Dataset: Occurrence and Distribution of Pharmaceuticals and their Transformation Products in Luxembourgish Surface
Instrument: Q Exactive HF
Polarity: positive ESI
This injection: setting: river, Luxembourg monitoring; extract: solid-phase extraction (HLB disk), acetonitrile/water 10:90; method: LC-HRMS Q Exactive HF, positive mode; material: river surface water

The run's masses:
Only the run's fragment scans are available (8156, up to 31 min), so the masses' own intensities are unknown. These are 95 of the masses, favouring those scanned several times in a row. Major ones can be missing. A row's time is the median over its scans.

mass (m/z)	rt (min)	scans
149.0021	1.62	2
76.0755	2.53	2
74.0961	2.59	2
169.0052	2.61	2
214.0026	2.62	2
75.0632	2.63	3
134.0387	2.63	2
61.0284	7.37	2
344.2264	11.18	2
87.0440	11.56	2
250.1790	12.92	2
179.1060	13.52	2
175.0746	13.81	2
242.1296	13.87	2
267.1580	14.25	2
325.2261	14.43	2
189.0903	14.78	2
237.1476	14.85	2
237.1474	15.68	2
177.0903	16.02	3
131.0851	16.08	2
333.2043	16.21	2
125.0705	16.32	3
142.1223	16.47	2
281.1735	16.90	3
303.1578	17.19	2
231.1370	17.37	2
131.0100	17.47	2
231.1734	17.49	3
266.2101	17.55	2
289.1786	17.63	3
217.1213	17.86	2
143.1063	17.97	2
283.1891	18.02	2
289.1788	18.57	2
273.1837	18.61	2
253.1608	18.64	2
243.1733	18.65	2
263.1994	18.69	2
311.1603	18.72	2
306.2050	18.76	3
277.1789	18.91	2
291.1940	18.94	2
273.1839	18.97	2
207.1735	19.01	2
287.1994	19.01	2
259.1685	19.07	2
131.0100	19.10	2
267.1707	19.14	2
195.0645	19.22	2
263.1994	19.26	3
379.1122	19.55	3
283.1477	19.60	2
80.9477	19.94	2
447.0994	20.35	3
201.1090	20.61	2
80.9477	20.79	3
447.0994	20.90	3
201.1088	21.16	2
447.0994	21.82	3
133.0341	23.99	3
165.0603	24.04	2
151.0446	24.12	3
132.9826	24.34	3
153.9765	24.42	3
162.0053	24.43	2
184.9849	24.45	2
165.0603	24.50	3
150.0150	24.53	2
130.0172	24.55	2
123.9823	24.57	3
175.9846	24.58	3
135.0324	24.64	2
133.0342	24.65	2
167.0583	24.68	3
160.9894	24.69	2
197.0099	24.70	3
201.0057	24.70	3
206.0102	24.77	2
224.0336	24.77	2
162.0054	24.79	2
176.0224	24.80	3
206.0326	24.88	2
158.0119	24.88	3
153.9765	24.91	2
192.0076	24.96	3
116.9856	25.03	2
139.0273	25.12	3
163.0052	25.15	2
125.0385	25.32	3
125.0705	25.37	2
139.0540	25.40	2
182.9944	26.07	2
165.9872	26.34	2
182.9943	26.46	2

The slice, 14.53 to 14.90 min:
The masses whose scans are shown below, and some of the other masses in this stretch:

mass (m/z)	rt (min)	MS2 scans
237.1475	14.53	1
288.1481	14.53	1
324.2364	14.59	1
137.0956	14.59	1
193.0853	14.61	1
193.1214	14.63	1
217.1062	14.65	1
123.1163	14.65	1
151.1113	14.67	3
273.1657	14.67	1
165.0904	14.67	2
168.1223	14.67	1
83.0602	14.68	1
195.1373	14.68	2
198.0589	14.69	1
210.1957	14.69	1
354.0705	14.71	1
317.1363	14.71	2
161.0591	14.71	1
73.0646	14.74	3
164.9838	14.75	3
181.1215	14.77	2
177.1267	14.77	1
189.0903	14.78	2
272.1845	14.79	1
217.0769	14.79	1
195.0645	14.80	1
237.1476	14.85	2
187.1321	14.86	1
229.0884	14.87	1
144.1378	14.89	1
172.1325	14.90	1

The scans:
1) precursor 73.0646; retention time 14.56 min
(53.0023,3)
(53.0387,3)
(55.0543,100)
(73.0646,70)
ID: Mass differences fit H2O to 55.0543. Likely formula C4H8O ([M+H]+, ion C4H9O+).
Possible structures for C4H8O [M+H]+ (probability):
0.47 Butanone, CCC(C)=O
0.11 2-methylpropanal, CC(C)C=O
0.42 not listed

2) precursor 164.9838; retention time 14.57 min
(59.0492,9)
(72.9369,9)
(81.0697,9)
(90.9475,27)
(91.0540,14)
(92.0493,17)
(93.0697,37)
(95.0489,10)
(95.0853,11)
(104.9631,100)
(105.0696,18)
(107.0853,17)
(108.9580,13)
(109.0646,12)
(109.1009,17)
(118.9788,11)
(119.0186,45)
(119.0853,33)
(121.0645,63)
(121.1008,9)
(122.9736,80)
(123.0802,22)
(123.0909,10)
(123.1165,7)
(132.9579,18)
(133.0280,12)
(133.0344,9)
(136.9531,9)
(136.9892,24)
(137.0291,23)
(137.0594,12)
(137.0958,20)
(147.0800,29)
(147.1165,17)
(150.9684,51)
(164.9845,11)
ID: Probably not a sample metabolite as such: iron adduct ion, FeC3H9O4+.

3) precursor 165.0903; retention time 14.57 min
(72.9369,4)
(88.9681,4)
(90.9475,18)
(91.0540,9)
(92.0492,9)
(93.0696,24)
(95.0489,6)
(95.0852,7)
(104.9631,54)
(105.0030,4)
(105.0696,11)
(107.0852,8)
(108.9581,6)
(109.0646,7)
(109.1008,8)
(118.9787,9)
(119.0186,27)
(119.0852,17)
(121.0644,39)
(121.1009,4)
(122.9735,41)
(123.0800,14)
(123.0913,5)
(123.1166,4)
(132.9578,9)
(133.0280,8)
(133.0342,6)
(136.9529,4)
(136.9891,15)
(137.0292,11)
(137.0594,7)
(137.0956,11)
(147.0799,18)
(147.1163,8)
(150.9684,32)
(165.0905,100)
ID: Mass differences fit H2O to 147.0799, CO to 137.0956, C2H2O to 123.0800, CH2O2 to 119.0852. Fragment formulas: 121.0644 C8H9O+, 93.0696 C7H9+. Composition C10H13O2+; not identified further.

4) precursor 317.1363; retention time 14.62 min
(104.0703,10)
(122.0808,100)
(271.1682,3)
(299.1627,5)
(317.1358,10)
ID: Fragments with one fitting formula: 122.0808 C4H12NO3+, 104.0703 C4H10NO2+. Candidate ion formulas, none certain: C12H22N4O4P+, score 0.64. Top candidate: [M+H]+ of C12H21N4O4P. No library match.

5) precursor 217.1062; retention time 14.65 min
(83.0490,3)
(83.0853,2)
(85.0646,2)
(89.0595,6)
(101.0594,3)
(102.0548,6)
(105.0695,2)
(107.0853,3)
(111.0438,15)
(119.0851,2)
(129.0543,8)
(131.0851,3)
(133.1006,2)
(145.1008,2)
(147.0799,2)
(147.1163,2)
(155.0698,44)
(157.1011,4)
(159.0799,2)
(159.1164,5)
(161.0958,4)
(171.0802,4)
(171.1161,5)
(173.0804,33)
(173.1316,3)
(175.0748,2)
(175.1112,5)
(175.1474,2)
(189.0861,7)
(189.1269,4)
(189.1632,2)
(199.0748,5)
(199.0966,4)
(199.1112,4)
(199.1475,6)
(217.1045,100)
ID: Fragments with one fitting formula: 157.1011 C12H13+, 111.0438 C6H7O2+, 107.0853 C8H11+, 89.0595 C4H9O2+, 83.0490 C5H7O+. No formula scored well. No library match.

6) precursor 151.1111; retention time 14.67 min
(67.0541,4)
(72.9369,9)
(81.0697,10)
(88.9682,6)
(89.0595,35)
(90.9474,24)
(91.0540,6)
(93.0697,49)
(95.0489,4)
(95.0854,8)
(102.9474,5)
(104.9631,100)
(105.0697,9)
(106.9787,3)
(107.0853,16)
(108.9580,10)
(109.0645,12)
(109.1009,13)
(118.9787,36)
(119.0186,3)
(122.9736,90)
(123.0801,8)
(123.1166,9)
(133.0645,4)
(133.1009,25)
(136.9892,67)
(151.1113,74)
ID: Mass differences fit H2O to 133.1009, C2H2O to 109.1009, C3H6 to 109.0645. Fragment formulas: 133.1009 C10H13+, 109.1009 C8H13+, 109.0645 C7H9O+, 107.0853 C8H11+, 93.0697 C7H9+, 81.0697 C6H9+. Ion formula probably C10H15O+. Much of the strong signal is not assigned to this ion.

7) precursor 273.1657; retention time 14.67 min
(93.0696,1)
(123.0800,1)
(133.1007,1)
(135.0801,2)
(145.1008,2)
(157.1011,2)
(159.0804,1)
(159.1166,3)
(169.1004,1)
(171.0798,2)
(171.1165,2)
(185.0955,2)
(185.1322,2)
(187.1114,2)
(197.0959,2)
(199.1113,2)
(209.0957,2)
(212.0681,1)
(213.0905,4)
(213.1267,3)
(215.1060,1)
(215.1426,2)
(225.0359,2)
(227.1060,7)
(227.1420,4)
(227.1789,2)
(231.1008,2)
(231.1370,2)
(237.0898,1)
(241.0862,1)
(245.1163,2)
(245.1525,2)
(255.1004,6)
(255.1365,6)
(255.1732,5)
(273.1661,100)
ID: Fragments with one fitting formula: 171.1165 C13H15+, 169.1004 C13H13+, 159.1166 C12H15+, 157.1011 C12H13+, 145.1008 C11H13+. No formula scored well. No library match.

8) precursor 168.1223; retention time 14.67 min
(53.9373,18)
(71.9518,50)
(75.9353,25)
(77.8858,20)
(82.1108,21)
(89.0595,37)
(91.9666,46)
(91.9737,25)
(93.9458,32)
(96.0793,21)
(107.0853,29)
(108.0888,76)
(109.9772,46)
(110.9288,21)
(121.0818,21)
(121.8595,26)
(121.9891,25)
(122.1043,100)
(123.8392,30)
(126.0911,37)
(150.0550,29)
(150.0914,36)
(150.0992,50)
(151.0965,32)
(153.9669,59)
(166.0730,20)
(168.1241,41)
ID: Mass differences fit NH3 to 151.0965. Ion formula probably C6H18NO4+. This ion alone may not settle the call.

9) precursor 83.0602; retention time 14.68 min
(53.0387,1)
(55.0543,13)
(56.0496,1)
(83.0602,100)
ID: Mass differences fit HCN to 56.0496. Likely formula C4H6N2 ([M+H]+, ion C4H7N2+).

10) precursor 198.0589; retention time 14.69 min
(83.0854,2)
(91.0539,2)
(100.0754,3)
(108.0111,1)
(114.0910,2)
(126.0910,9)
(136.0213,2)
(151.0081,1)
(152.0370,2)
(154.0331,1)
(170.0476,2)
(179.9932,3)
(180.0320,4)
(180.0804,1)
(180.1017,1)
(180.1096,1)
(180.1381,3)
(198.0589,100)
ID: Ion formula probably C6H13FNO3S+. This spectrum alone may not be enough to confirm it.

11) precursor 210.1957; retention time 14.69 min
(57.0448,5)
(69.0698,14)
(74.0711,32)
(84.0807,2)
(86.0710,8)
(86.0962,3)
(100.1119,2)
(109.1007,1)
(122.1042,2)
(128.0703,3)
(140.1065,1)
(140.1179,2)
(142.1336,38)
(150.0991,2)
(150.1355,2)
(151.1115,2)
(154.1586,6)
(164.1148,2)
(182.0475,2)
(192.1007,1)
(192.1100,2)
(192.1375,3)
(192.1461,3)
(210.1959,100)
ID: Fragments: 142.1336 C7H16N3+, 86.0710 C3H8N3+, 69.0698 C5H9+. Likely formula C12H23N3 ([M+H]+, ion C12H24N3+).
Possible structures for C12H23N3 [M+H]+ (probability):
0.13 CC(C)=CCNC(=N)N(C)CC=C(C)C (in silico)
0.87 not listed

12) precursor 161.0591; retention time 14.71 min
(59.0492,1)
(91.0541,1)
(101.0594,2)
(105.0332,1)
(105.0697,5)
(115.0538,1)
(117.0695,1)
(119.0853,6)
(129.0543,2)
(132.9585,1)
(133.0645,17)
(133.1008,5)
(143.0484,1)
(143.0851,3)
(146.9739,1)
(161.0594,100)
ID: Fragment formulas: 133.0645 C9H9O+, 105.0697 C8H9+. Composition C10H9O2+; not identified further.

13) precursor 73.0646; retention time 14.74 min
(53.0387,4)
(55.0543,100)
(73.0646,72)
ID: Mass differences fit H2O to 55.0543. Likely formula C4H8O ([M+H]+, ion C4H9O+). Class: Organooxygen compounds.
Possible structures for C4H8O [M+H]+ (probability):
0.47 Butanone, CCC(C)=O
0.11 2-methylpropanal, CC(C)C=O
0.42 not listed

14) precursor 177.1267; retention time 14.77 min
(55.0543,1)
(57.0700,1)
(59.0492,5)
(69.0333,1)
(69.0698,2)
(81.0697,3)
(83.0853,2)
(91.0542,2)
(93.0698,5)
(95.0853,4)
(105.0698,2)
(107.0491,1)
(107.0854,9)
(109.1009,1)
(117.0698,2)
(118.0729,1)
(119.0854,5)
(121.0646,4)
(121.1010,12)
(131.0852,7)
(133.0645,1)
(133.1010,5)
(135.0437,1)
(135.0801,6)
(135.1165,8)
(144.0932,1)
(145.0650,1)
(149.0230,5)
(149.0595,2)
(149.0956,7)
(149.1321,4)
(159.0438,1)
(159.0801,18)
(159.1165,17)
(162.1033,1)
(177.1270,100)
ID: Mass differences fit H2O to 159.1165, C2H4 to 149.0956, C2H2O to 135.1165, C2H6O to 131.0852. Peaks explained: 159.1165 C12H15+, 121.1010 C9H13+, 107.0854 C8H11+. Composition C12H17O+; not identified further.

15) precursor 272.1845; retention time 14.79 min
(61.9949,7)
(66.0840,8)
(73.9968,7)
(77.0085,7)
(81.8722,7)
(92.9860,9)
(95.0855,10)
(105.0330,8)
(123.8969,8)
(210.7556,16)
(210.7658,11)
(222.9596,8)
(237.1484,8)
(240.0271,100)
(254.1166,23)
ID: Ion formula probably C14H26NO4+. This ion alone may not settle the call.

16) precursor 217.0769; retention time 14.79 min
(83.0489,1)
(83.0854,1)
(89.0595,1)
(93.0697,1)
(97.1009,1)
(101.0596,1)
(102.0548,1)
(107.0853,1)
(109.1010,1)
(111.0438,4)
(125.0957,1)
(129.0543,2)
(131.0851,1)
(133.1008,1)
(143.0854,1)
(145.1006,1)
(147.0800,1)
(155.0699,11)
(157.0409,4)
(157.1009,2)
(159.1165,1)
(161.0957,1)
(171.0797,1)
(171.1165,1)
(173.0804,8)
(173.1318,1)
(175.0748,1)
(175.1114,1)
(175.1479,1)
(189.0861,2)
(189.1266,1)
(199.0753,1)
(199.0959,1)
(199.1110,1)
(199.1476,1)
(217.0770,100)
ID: Ion formula probably C13H14OP+. A better scan would help confirm this.

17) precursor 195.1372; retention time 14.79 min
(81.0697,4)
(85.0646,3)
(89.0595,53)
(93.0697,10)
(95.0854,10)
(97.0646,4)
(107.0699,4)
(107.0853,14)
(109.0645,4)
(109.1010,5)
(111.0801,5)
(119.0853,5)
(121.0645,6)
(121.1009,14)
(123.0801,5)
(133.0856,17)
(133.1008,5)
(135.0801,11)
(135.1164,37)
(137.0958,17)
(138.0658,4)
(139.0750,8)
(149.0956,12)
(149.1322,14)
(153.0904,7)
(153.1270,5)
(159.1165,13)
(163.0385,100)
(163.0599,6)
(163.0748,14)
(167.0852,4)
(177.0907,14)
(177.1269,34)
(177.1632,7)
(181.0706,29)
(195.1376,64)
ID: Mass differences fit H2O to 177.1269, 2 H2O to 159.1165, CH2O2 to 149.1322, C2H4O2 to 135.1164. Assigned ions: 177.1269 C12H17O+, 137.0958 C9H13O+, 135.1164 C10H15+, 121.1009 C9H13+. Composition C12H19O2+; not identified further.

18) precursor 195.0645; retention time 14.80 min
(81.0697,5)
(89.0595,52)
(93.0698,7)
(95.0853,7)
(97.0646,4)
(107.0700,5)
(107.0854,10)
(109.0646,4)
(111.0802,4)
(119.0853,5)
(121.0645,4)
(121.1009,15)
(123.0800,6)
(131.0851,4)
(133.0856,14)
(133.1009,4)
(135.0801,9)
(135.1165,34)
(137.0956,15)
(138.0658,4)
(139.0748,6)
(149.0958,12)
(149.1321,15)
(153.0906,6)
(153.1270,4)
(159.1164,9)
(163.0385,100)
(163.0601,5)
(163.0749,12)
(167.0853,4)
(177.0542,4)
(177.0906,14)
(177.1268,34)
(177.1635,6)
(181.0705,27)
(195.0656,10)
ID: Mass differences fit CH4O to 163.0385. Assigned product ions: 163.0385 C9H7O3+, 139.0748 C8H11O2+, 123.0800 C8H11O+, 107.0854 C8H11+, 95.0853 C7H11+, 93.0698 C7H9+. Likely formula C10H10O4 ([M+H]+, ion C10H11O4+).

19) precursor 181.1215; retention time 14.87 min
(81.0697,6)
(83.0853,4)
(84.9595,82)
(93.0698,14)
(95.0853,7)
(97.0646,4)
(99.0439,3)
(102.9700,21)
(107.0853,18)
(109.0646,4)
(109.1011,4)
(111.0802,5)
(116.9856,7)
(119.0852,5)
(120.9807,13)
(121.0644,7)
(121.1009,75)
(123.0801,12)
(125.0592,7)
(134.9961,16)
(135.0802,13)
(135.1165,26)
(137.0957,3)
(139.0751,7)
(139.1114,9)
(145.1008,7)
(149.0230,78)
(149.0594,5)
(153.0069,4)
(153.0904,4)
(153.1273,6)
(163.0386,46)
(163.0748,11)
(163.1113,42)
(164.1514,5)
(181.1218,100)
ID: Mass differences fit H2O to 163.1113, CH2O2 to 135.1165, C2H6O to 135.0802, C2H4O2 to 121.1009. Fragment formulas: 163.1113 C11H15O+, 135.1165 C10H15+, 135.0802 C9H11O+, 121.1009 C9H13+, 107.0853 C8H11+, 93.0698 C7H9+. Likely formula C11H16O2 ([M+H]+, ion C11H17O2+).

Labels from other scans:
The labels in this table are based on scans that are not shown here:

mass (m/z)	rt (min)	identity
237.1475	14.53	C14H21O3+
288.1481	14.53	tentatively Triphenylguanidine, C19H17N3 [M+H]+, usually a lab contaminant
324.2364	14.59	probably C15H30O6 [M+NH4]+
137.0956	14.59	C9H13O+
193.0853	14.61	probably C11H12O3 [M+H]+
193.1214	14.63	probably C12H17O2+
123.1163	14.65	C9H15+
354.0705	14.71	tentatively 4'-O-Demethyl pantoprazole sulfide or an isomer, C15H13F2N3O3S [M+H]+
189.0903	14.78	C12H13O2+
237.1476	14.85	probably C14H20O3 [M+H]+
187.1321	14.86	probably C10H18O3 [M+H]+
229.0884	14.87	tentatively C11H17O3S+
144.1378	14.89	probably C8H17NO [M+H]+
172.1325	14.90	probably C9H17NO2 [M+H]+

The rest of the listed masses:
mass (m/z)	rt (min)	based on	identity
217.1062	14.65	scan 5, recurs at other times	not assigned (perhaps background, or a peak's tail)
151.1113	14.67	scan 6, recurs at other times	tentatively C10H15O+ (the spectrum may be mixed) (perhaps background, or a peak's tail)
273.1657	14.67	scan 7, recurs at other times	not assigned (perhaps background, or a peak's tail)
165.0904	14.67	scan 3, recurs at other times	probably C10H13O2+ (perhaps background, or a peak's tail)
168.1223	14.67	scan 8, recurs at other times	tentatively C6H18NO4+ (perhaps background, or a peak's tail)
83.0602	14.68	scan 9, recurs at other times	probably C4H6N2 [M+H]+ (perhaps background, or a peak's tail)
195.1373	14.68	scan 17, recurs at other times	C12H19O2+ (perhaps background, or a peak's tail)
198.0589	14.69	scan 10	tentatively C6H13FNO3S+
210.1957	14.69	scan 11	probably C12H23N3 [M+H]+
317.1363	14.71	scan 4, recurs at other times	not assigned (perhaps background, or a peak's tail)
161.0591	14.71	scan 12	C10H9O2+
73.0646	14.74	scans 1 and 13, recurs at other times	probably C4H8O [M+H]+ (perhaps background, or a peak's tail)
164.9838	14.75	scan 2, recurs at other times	probably an iron adduct ion (perhaps background, or a peak's tail)
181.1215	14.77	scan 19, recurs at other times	probably C11H16O2 [M+H]+ (perhaps background, or a peak's tail)
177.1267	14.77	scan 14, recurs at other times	C12H17O+ (perhaps background, or a peak's tail)
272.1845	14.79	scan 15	tentatively C14H26NO4+
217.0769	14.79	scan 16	tentatively C13H14OP+
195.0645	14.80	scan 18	probably C10H10O4 [M+H]+